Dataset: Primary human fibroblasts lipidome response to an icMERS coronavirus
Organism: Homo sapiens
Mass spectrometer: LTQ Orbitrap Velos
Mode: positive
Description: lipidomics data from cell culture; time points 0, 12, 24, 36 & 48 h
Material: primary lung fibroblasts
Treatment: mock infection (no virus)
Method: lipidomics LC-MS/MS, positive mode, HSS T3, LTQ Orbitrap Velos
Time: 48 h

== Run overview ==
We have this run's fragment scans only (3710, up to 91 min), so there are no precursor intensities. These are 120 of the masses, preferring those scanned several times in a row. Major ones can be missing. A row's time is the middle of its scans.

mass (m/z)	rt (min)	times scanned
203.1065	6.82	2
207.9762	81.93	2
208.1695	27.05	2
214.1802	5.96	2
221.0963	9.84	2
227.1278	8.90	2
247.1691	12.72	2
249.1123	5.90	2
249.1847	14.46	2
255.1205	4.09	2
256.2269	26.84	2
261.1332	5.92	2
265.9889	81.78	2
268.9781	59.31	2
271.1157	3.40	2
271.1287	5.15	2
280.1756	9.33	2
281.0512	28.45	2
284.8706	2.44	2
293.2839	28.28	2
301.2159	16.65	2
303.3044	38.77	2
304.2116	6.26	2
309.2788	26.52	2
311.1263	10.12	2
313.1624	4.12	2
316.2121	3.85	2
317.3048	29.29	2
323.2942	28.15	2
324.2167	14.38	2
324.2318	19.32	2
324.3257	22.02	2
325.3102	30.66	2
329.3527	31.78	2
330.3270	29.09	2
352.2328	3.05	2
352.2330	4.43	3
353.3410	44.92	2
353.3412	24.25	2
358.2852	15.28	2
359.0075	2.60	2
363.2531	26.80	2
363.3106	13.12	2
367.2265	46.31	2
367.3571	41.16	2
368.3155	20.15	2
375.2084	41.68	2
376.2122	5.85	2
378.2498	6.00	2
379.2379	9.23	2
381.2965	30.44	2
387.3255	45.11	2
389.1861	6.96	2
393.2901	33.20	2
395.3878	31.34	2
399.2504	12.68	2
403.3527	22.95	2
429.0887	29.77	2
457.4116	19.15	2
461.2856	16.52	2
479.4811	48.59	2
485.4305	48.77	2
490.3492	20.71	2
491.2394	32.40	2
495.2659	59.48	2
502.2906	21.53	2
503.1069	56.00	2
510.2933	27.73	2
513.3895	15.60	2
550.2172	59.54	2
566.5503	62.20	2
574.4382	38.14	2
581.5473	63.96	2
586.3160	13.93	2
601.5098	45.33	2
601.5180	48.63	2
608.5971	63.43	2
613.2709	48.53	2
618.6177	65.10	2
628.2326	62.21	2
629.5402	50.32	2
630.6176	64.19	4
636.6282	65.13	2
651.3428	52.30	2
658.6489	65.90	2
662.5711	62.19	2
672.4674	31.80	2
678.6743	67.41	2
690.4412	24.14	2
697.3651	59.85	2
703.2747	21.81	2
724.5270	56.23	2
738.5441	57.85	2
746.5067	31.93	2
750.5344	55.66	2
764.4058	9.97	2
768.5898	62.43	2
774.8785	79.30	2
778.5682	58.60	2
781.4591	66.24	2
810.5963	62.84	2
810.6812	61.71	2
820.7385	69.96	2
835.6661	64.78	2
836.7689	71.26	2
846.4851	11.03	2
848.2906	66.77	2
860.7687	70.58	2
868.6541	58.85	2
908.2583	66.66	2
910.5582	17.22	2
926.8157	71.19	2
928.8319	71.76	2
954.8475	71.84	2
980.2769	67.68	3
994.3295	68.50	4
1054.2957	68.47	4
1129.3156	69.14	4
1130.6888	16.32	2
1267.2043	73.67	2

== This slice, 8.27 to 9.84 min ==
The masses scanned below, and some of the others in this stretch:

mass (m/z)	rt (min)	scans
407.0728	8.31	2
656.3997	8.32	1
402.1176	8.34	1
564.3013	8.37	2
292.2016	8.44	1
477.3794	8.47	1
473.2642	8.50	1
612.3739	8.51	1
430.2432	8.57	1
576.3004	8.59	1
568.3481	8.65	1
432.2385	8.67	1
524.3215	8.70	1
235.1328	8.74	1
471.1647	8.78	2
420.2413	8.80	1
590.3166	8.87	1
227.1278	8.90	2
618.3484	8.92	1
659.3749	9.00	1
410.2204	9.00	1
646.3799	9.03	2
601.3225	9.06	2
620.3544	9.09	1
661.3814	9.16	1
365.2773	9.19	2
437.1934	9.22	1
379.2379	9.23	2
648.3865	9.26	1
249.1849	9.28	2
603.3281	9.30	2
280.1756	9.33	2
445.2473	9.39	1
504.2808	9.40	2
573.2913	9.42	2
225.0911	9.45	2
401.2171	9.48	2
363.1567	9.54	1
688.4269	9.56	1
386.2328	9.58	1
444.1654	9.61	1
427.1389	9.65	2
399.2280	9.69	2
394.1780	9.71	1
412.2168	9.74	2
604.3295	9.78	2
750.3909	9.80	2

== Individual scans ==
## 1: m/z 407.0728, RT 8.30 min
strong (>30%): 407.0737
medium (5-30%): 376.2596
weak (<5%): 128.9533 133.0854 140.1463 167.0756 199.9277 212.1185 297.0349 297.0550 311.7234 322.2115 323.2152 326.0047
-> Ion formula probably C20H16NaO8+. This ion alone may not settle the call.

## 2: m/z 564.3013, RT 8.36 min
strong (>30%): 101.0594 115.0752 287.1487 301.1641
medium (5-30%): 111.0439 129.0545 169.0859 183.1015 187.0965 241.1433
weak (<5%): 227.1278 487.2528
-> The ion is C26H46NO12+. Likely class: Carboxylic acids and derivatives.
Peaks:
301.1641 = C15H25O6+
287.1487 = C14H23O6+
241.1433 = C13H21O4+
187.0965 = C9H15O4+
183.1015 = C10H15O3+
169.0859 = C9H13O3+
129.0545 = C6H9O3+
115.0752 = C6H11O2+
111.0439 = C6H7O2+
101.0594 = C5H9O2+

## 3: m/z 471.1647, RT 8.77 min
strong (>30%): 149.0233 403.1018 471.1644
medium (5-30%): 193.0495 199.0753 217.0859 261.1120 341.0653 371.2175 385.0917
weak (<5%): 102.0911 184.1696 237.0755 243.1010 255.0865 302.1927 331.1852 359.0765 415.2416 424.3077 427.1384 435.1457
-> Ion formula probably C25H27O9+.
Peaks:
471.1644 = C25H27O9+ (precursor)
427.1384 = C23H23O8+ (loss of C2H4O)
403.1018 = C20H19O9+ (loss of C5H8)
385.0917 = C20H17O8+ (loss of C5H10O)
341.0653 = C18H13O7+
261.1120 = C15H17O4+
237.0755 = C12H13O5+
217.0859 = C13H13O3+
199.0753 = C13H11O2+
193.0495 = C10H9O4+
149.0233 = C8H5O3+
Candidates for C25H26O9 [M+H]+, with the chance of each:
O=C1OCCCCCOC(=O)c2ccc(cc2)C(=O)OCCOCCOC(=O)c2ccc1cc2 (in silico) (0.09)
CC1(C)COC(=O)c2ccc(cc2)C(=O)OCCOCCOC(=O)c2ccc(cc2)C(=O)OC1 (in silico) (0.03)
other (0.88)

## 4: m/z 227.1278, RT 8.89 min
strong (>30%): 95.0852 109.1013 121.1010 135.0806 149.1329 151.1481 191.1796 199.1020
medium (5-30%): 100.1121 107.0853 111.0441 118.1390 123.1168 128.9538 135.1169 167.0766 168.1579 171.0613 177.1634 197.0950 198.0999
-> Ion formula probably C12H19O4+.
Peaks:
149.1329 = C11H17+ (loss of CH2O4)
135.1169 = C10H15+ (loss of C2H4O4)
135.0806 = C9H11O+ (loss of C3H8O3)
123.1168 = C9H15+
121.1010 = C9H13+
111.0441 = C6H7O2+
109.1013 = C8H13+
107.0853 = C8H11+
95.0852 = C7H11+

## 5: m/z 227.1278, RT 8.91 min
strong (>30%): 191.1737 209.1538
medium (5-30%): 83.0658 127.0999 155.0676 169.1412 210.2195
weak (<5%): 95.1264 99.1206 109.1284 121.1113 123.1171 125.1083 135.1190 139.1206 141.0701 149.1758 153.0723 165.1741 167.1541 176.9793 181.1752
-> Ion formula probably C12H19O4+. A better scan would help confirm this. Some main peaks are unassigned, so the spectrum may be mixed.

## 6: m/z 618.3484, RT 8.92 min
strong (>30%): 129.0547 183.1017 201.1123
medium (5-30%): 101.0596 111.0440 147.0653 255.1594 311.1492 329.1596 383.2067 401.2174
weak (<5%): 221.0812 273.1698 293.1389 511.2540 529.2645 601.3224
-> [M+NH4]+ of C30H48O12, probably (AA-BD)3 cyclic, O=C1CCCCC(=O)OCCCCOC(=O)CCCCC(=O)OCCCCOC(=O)CCCCC(=O)OCCCCO1. Likely class: Carboxylic acids and derivatives.
Peaks:
401.2174 = C20H33O8+
383.2067 = C20H31O7+
329.1596 = C16H25O7+
311.1492 = C16H23O6+
255.1594 = C14H23O4+
201.1123 = C10H17O4+
183.1017 = C10H15O3+
147.0653 = C6H11O4+
129.0547 = C6H9O3+
111.0440 = C6H7O2+
101.0596 = C5H9O2+
Candidates for C30H48O12 [M+NH4]+, with the chance of each:
(AA-BD)3 cyclic, O=C1CCCCC(=O)OCCCCOC(=O)CCCCC(=O)OCCCCOC(=O)CCCCC(=O)OCCCCO1 (0.82)
other (0.18)

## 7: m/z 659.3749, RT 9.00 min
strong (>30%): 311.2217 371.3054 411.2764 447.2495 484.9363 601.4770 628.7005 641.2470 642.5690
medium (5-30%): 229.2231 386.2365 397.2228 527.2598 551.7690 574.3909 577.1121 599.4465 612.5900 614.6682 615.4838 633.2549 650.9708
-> The ion is C32H55N2O12+. This ion alone may not settle the call.

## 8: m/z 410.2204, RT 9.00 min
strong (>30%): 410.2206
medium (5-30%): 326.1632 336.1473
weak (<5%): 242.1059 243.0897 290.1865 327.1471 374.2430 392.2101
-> Ion formula probably C21H33ClN3O3+.
Peaks:
410.2206 = C21H33ClN3O3+ (precursor)
392.2101 = C21H31ClN3O2+ (loss of H2O)
374.2430 = C21H32N3O3+ (loss of HCl)
336.1473 = C17H23ClN3O2+ (loss of C4H10O)
327.1471 = C16H24ClN2O3+ (loss of C5H9N)
326.1632 = C16H25ClN3O2+ (loss of C5H8O)
243.0897 = C11H16ClN2O2+
242.1059 = C11H17ClN3O+

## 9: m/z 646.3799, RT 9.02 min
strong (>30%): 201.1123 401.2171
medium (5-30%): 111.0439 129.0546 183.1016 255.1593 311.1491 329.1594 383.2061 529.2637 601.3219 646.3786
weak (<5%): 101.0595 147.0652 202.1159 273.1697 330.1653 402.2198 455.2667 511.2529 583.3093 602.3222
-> Ion formula probably C32H56NO12+.
Peaks:
646.3786 = C32H56NO12+ (precursor)
601.3219 = C30H49O12+ (loss of C2H7N)
529.2637 = C26H41O11+
401.2171 = C20H33O8+
383.2061 = C20H31O7+
329.1594 = C16H25O7+
311.1491 = C16H23O6+
255.1593 = C14H23O4+
201.1123 = C10H17O4+
183.1016 = C10H15O3+
129.0546 = C6H9O3+
111.0439 = C6H7O2+
101.0595 = C5H9O2+
Candidates for C32H52O12 [M+NH4]+, with the chance of each:
O=C1CCCCCCC(=O)OCCCCOC(=O)CCCCC(=O)OCCCCOC(=O)CCCCC(=O)OCCCCO1 (in silico) (0.10)
other (0.90)

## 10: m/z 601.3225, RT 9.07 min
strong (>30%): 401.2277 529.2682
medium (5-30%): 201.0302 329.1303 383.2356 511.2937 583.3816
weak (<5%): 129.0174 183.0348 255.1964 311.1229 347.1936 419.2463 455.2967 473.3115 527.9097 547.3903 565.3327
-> The ion is C30H49O12+. A better scan would help confirm this.

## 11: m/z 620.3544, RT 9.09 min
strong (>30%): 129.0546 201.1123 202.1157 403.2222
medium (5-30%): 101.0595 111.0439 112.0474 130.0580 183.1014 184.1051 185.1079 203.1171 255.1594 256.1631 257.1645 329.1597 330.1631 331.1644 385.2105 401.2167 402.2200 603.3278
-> [M+NH4]+ of C30H48O12; best candidate, uncertain: (AA-BD)3 cyclic, O=C1CCCCC(=O)OCCCCOC(=O)CCCCC(=O)OCCCCOC(=O)CCCCC(=O)OCCCCO1. What was isolated is the M+2 isotope of that ion.

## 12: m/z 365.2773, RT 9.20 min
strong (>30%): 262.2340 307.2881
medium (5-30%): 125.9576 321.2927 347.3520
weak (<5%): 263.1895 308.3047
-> The ion is C19H38N2NaO3+. A better scan would help confirm this.

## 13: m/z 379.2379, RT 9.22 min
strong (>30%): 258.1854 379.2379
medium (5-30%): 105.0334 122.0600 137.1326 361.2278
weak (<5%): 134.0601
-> The ion is C24H31N2O2+. Likely class: Benzene and substituted derivatives.
Peaks:
379.2379 = C24H31N2O2+ (precursor)
361.2278 = C24H29N2O+ (loss of H2O)
258.1854 = C17H24NO+
137.1326 = C10H17+
134.0601 = C8H8NO+
122.0600 = C7H8NO+
105.0334 = C7H5O+

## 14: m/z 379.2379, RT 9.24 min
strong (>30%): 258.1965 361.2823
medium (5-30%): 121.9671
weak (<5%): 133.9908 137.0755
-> Ion formula probably C24H31N2O2+.

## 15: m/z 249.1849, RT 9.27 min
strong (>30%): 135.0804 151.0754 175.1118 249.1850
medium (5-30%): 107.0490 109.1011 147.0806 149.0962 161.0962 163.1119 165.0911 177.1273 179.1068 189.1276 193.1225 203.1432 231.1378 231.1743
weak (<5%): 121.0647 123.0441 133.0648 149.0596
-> The ion is C16H25O2+.
Peaks:
249.1850 = C16H25O2+ (precursor)
231.1743 = C16H23O+ (loss of H2O)
203.1432 = C14H19O+ (loss of C2H6O)
193.1225 = C12H17O2+ (loss of C4H8)
189.1276 = C13H17O+ (loss of C3H8O)
179.1068 = C11H15O2+ (loss of C5H10)
177.1273 = C12H17O+ (loss of C4H8O)
175.1118 = C12H15O+ (loss of C4H10O)
165.0911 = C10H13O2+ (loss of C6H12)
163.1119 = C11H15O+ (loss of C5H10O)
161.0962 = C11H13O+ (loss of C5H12O)
151.0754 = C9H11O2+ (loss of C7H14)
149.0962 = C10H13O+
149.0596 = C9H9O2+
147.0806 = C10H11O+
135.0804 = C9H11O+
133.0648 = C9H9O+
123.0441 = C7H7O2+
121.0647 = C8H9O+
109.1011 = C8H13+
107.0490 = C7H7O+

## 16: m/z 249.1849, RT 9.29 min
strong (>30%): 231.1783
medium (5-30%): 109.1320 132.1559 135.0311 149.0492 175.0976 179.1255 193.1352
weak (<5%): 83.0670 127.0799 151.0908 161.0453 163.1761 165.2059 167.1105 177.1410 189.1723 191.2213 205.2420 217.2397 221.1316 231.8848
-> The ion is C16H25O2+. A better scan would help confirm this.

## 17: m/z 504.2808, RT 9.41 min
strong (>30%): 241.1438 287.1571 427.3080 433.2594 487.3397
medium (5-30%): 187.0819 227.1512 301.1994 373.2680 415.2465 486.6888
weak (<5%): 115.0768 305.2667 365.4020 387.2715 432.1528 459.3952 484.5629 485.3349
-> Ion formula probably C24H42NO10+. A better scan would help confirm this. Some main peaks are unassigned, so the spectrum may be mixed.

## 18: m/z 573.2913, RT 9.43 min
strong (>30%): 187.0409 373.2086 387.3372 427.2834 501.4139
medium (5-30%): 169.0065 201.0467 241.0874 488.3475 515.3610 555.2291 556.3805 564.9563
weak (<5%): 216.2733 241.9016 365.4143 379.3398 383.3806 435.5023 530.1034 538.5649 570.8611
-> The ion is C28H45O12+. A better scan would help confirm this. Some main peaks are unassigned, so the spectrum may be mixed.

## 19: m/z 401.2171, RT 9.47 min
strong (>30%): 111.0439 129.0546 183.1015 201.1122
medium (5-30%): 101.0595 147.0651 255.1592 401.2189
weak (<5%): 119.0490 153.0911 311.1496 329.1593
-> The ion is C20H33O8+.
Peaks:
401.2189 = C20H33O8+ (precursor)
255.1592 = C14H23O4+
201.1122 = C10H17O4+
183.1015 = C10H15O3+
147.0651 = C6H11O4+
129.0546 = C6H9O3+
111.0439 = C6H7O2+
101.0595 = C5H9O2+

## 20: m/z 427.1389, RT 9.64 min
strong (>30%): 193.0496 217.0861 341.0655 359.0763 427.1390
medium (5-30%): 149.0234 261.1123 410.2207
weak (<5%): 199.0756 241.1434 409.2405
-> Ion formula probably C23H23O8+.
Peaks:
427.1390 = C23H23O8+ (precursor)
359.0763 = C18H15O8+ (loss of C5H8)
341.0655 = C18H13O7+ (loss of C5H10O)
261.1123 = C15H17O4+
217.0861 = C13H13O3+
199.0756 = C13H11O2+
193.0496 = C10H9O4+
149.0234 = C8H5O3+

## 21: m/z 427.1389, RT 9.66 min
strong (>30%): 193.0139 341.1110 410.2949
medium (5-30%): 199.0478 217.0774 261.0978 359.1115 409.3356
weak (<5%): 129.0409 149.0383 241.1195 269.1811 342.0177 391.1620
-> Ion formula probably C23H23O8+. A better scan would help confirm this. Some main peaks are unassigned, so the spectrum may be mixed.

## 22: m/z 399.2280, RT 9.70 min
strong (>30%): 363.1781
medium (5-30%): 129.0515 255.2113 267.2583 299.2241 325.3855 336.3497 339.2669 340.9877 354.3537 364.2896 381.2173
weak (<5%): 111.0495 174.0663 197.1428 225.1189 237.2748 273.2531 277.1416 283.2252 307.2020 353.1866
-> Ion formula probably C23H31N2O4+.

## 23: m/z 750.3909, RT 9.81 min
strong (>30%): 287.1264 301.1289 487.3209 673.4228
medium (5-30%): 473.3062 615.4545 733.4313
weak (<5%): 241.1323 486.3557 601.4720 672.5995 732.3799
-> The ion is C35H60NO16+. A better scan would help confirm this.

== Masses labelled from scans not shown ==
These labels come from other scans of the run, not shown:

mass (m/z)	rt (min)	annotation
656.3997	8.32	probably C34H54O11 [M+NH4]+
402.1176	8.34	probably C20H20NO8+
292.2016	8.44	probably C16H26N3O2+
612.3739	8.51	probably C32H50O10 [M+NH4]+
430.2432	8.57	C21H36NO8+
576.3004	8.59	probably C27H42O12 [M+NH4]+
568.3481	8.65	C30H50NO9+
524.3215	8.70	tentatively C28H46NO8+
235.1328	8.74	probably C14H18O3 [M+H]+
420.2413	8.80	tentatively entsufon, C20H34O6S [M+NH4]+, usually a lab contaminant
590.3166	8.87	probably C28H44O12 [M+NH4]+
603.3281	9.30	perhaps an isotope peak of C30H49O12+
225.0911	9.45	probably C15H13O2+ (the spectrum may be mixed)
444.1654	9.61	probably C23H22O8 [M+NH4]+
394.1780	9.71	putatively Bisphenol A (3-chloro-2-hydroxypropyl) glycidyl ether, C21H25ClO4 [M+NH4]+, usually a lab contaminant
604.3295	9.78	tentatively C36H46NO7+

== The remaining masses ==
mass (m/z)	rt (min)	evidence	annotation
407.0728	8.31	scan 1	tentatively C20H16NaO8+
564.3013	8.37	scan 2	C26H46NO12+
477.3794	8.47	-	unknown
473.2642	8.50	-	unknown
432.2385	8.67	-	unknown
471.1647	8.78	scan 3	tentatively C25H27O9+
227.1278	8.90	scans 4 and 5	tentatively C12H19O4+
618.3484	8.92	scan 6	likely (AA-BD)3 cyclic, C30H48O12 [M+NH4]+, usually a lab contaminant
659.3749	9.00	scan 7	probably C32H55N2O12+
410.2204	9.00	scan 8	tentatively C21H33ClN3O3+
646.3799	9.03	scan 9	tentatively C32H56NO12+
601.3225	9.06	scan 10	probably C30H49O12+
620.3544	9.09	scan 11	perhaps an isotope peak of C30H52NO12+
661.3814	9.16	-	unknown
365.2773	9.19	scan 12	probably C19H38N2NaO3+
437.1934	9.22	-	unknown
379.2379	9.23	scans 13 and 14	C24H31N2O2+
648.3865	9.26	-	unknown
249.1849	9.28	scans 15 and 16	C16H25O2+
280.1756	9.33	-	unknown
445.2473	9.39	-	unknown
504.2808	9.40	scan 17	tentatively C24H42NO10+ (the spectrum may be mixed)
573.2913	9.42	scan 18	probably C28H45O12+ (the spectrum may be mixed)
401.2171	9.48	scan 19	C20H33O8+
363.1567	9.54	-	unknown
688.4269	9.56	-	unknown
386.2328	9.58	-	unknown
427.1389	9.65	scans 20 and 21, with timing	probably [M+H]+ of the molecule that gives 444.1654 (C23H22O8)
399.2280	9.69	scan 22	tentatively C23H31N2O4+
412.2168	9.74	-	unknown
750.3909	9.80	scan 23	probably C35H60NO16+

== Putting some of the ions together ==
- At 9.61 min, 2 masses probably come from one molecule, C23H22O8: 444.1654 [M+NH4]+ and 427.1389 [M+H]+.